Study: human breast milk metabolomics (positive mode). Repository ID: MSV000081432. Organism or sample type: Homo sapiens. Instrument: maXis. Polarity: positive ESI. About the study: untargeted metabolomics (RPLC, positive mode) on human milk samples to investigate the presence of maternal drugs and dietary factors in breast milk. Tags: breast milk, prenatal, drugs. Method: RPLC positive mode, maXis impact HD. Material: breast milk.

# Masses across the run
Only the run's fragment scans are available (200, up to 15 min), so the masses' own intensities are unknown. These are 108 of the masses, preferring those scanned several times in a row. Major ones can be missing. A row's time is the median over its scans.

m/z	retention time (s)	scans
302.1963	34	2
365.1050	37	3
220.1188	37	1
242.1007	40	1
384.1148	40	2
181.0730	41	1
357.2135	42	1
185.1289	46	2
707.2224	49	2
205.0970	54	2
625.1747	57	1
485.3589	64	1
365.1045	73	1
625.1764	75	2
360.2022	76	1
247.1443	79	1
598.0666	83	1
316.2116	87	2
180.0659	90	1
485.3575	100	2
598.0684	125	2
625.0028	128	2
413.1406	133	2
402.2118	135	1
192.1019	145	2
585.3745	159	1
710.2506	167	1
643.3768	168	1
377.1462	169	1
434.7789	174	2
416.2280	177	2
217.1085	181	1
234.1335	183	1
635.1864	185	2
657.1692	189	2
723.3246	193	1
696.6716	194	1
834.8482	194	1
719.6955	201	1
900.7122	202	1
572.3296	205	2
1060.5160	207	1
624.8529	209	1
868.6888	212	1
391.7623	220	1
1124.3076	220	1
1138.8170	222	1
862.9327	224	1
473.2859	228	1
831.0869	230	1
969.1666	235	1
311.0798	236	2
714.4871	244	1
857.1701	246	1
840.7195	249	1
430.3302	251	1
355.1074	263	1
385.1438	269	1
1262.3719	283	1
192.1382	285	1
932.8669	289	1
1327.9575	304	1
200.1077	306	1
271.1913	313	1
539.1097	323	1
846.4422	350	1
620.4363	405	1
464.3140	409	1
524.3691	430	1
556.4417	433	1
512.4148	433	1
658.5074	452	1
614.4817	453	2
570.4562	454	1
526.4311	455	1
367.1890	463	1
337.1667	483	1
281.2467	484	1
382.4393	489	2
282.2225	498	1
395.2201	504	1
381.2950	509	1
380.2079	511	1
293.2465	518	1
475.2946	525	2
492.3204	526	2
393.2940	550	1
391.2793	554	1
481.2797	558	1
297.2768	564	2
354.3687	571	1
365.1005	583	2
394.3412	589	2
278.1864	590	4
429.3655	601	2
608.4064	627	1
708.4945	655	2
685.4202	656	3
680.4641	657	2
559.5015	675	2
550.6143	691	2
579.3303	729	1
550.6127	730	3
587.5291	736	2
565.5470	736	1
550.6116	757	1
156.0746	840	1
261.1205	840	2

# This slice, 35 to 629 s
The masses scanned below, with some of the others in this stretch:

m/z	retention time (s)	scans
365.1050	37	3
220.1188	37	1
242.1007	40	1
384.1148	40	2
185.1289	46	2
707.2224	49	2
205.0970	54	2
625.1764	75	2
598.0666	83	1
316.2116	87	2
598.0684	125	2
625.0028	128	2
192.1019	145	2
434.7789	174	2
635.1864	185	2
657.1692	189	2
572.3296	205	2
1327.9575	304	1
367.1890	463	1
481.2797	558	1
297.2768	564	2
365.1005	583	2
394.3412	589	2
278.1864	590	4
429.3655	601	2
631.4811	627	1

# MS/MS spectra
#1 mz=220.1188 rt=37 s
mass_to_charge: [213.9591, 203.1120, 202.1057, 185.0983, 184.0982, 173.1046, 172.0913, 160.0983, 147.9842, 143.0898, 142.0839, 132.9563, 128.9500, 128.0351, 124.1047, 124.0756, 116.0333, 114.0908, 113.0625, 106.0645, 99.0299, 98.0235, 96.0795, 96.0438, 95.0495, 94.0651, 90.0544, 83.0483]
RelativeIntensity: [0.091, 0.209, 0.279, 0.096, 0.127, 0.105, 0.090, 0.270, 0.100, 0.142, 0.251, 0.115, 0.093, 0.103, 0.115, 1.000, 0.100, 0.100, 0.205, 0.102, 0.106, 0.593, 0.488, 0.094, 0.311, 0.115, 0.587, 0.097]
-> Tentatively pantothenic acid, CC(C)(CO)C(O)C(=O)NCCC(=O)O (C9H17NO5, [M+H]+). (p = 0.58).
Fragment ions: m/z 83.0483 C5H7O+ loss of C4H11NO4 | m/z 90.0544 C3H8NO2+ loss of C6H10O3 | m/z 94.0651 C6H8N+ | m/z 95.0495 C6H7O+ | m/z 96.0438 C5H6NO+ | m/z 96.0795 C6H10N+ loss of C3H8O5 | m/z 98.0235 C4H4NO2+ | m/z 106.0645 C7H8N+ | m/z 114.0908 C6H12NO+ loss of C3H6O4 | m/z 116.0333 C4H6NO3+ loss of C5H12O2 | m/z 124.0756 C7H10NO+ | m/z 160.0983 C7H14NO3+ loss of C2H4O2 | m/z 184.0982 C9H14NO3+ loss of 2 H2O | m/z 202.1057 C9H16NO4+ loss of H2O
Structure candidates for C9H17NO5 [M+H]+, most likely first: pantothenic acid, CC(C)(CO)C(O)C(=O)NCCC(=O)O: 0.58 | none of these: 0.42

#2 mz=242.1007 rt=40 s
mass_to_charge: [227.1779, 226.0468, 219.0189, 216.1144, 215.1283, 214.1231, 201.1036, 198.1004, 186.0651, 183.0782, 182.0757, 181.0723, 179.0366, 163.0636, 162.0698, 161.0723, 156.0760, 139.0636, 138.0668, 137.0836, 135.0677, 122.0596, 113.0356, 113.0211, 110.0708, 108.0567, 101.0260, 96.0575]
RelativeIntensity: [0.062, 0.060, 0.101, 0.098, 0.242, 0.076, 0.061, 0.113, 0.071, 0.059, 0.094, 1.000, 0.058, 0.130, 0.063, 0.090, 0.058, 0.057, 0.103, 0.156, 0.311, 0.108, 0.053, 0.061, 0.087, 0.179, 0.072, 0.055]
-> Appears at about the same time as scan 1, and together they fit one molecule, C9H17NO5, as [M+H]+ there and [M+Na]+ here. Tentatively pantothenic acid, CC(C)(CO)C(O)C(=O)NCCC(=O)O (C9H17NO5, [M+Na]+). Another ion of the same compound would help confirm this. (p = 0.51).
Fragment ions: m/z 113.0211 C3H6NaO3+ loss of C6H11NO2

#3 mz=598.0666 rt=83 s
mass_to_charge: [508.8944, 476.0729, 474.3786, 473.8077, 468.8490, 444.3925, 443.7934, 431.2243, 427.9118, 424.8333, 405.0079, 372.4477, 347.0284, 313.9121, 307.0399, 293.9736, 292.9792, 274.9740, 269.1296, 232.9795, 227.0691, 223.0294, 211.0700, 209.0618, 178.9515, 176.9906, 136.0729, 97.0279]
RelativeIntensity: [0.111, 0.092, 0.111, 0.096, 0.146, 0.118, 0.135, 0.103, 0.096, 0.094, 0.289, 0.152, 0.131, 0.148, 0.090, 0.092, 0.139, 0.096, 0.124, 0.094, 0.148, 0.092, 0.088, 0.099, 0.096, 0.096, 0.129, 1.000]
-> Tentatively Uridine 5'-diphosphoglucuronic acid, O=C(O)C1OC(OP(=O)(O)OP(=O)(O)OCC2OC(n3ccc(=O)[nH]c3=O)C(O)C2O)C(O)C(O)C1O or a related isomer (C15H22N2O18P2, [M+NH4]+). (p = 0.70).
Fragment ions: m/z 97.0279 C5H5O2+ | m/z 136.0729 C3H10N3O3+ | m/z 211.0700 C9H11N2O4+ | m/z 269.1296 C14H22O3P+
Structure candidates for C15H22N2O18P2 [M+NH4]+, most likely first: Uridine 5'-diphosphoglucuronic acid, O=C(O)C1OC(OP(=O)(O)OP(=O)(O)OCC2OC(n3ccc(=O)[nH]c3=O)C(O)C2O)C(O)C(O)C1O: 0.28 | O=CC(O)C(O)C(O)C(OP(=O)(OCC1OC(n2ccc(=O)[nH]c2=O)C(O)C1O)OP(=O)(O)O)C(=O)O: 0.08 | O=C(OP(=O)(OCC1OC(n2ccc(=O)[nH]c2=O)C(O)C1O)OP(=O)(O)O)C1OC(O)C(O)C(O)C1O: 0.07 | O=C(O)C1OC(O)C(OP(=O)(O)OP(=O)(O)OCC2OC(n3ccc(=O)[nH]c3=O)C(O)C2O)C(O)C1O: 0.05 | O=C(O)C1OC(OC2C(COP(=O)(O)OP(=O)(O)O)OC(n3ccc(=O)[nH]c3=O)C2O)C(O)C(O)C1O: 0.05 | none of these: 0.47

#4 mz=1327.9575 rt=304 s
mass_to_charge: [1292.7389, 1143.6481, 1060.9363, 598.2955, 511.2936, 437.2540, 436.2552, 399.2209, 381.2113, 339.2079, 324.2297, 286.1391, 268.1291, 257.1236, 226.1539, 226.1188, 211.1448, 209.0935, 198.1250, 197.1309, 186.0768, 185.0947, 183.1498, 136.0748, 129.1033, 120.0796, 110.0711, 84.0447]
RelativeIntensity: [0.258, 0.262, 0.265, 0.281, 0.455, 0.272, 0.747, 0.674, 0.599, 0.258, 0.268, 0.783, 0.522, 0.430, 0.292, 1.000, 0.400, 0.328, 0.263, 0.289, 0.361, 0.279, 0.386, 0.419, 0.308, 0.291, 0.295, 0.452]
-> Small ions: 84.0447 C4H6NO+. Possible markers: 84.0447 (glutamate or glutamine fragment). No formula scored well. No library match.

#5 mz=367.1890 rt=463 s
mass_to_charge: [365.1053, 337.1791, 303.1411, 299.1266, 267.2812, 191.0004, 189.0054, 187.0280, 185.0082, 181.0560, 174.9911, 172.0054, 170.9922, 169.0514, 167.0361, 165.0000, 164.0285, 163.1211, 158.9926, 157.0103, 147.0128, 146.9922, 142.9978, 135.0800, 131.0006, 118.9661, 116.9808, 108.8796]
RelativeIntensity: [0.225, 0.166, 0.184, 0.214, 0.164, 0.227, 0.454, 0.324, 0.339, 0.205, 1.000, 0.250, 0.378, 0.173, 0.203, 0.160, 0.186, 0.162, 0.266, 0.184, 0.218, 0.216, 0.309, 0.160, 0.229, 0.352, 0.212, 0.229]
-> Precursor loses CH2O to 337.1791, C5H8 to 299.1266. Small ions: 142.9978 C5H3O5+. No formula scored well. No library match.

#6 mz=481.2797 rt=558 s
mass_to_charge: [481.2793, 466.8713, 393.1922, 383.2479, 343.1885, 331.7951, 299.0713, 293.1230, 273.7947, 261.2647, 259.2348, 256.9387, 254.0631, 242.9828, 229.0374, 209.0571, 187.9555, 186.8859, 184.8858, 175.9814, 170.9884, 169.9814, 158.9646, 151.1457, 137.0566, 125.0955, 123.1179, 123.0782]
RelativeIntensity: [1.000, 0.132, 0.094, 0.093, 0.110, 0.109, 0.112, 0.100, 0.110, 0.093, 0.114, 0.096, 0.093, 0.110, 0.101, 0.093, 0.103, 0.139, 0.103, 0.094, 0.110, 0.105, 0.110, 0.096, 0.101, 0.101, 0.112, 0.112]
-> Ion formula probably C30H38N2NaO2+. Another ion of the same compound would help confirm this.

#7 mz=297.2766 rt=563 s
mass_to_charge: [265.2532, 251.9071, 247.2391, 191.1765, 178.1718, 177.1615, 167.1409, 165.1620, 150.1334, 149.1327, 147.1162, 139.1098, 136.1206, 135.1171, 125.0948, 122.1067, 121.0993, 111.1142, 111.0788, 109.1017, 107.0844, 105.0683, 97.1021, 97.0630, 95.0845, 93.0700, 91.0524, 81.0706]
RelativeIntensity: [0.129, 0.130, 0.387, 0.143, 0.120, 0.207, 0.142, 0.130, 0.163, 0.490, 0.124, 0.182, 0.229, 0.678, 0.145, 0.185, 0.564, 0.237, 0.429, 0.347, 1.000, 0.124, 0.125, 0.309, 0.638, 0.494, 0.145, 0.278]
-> C19H37O2+; most likely C19H36O2 as [M+H]+. No structure assigned. (p = 0.88). Class: Fatty Acyls. A better scan would help confirm this.
Fragment ions: m/z 81.0706 C6H9+ | m/z 93.0700 C7H9+ | m/z 95.0845 C7H11+ | m/z 97.1021 C7H13+ | m/z 107.0844 C8H11+ | m/z 109.1017 C8H13+ loss of C11H24O2 | m/z 125.0948 C8H13O+ loss of C11H24O | m/z 135.1171 C10H15+ | m/z 147.1162 C11H15+ | m/z 149.1327 C11H17+ | m/z 265.2532 C18H33O+ loss of CH4O

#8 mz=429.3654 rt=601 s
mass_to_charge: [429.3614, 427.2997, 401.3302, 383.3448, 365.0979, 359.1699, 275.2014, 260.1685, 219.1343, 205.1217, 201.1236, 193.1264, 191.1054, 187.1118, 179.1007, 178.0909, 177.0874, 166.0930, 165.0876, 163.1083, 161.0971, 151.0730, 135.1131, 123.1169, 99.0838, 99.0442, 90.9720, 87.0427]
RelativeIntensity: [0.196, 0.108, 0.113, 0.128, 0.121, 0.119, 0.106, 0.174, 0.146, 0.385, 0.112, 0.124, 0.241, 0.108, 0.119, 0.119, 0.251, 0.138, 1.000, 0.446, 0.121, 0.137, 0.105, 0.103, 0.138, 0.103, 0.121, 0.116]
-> Small ions: 87.0427 C4H7O2+. No formula scored well. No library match.

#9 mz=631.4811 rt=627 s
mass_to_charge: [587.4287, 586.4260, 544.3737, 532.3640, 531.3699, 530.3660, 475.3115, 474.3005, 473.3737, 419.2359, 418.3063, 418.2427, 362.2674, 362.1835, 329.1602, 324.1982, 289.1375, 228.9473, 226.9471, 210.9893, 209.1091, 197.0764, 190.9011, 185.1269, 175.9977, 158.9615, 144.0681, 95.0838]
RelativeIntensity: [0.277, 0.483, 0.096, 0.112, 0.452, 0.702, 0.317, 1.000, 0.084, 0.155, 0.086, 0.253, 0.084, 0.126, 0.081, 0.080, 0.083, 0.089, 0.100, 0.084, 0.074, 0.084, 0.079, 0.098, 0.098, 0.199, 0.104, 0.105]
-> Precursor loses C2H7N to 586.4260. Tentative formulas, best first: C34H68N2O6P+ 0.20. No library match.

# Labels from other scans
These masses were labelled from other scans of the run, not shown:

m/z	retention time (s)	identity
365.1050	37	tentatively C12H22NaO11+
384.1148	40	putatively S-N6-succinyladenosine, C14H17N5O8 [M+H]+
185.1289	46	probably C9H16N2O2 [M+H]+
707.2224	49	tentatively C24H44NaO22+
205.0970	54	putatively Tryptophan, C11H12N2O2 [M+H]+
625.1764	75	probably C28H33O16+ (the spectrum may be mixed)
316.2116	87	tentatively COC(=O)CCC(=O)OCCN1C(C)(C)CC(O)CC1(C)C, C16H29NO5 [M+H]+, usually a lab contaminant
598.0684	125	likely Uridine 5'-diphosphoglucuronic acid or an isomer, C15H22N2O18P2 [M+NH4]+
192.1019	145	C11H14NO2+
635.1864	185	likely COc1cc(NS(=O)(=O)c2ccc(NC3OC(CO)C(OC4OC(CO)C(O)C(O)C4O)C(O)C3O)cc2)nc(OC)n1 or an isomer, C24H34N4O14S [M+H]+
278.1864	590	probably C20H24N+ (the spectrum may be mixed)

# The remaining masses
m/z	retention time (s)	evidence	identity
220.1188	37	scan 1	tentatively pantothenic acid, C9H17NO5 [M+H]+
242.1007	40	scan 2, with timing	probably [M+Na]+ of the molecule that gives 220.1188 (tentatively pantothenic acid)
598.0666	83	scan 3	tentatively Uridine 5'-diphosphoglucuronic acid or an isomer, C15H22N2O18P2 [M+NH4]+
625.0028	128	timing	probably [M+2Na-H]+ of the molecule that gives 598.0684 (likely Uridine 5'-diphosphoglucuronic acid or an isomer)
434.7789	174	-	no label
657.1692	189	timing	probably [M+Na]+ of the molecule that gives 635.1864 (C24H34N4O14S)
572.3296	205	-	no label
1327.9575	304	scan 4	no label
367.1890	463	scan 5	no label
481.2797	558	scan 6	tentatively C30H38N2NaO2+
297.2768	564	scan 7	probably C19H36O2 [M+H]+
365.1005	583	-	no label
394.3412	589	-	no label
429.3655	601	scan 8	no label
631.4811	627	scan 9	no label

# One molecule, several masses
- At 37 s, 2 masses probably come from one molecule, tentatively pantothenic acid (C9H17NO5): 220.1188 [M+H]+ and 242.1007 [M+Na]+.
- At 125 s, 2 masses probably come from one molecule, likely Uridine 5'-diphosphoglucuronic acid or an isomer (C15H22N2O18P2): 598.0684 [M+NH4]+ and 625.0028 [M+2Na-H]+.
- At 185 s, 2 masses probably come from one molecule, likely COc1cc(NS(=O)(=O)c2ccc(NC3OC(CO)C(OC4OC(CO)C(O)C(O)C4O)C(O)C3O)cc2)nc(OC)n1 or an isomer (C24H34N4O14S): 635.1864 [M+H]+ and 657.1692 [M+Na]+.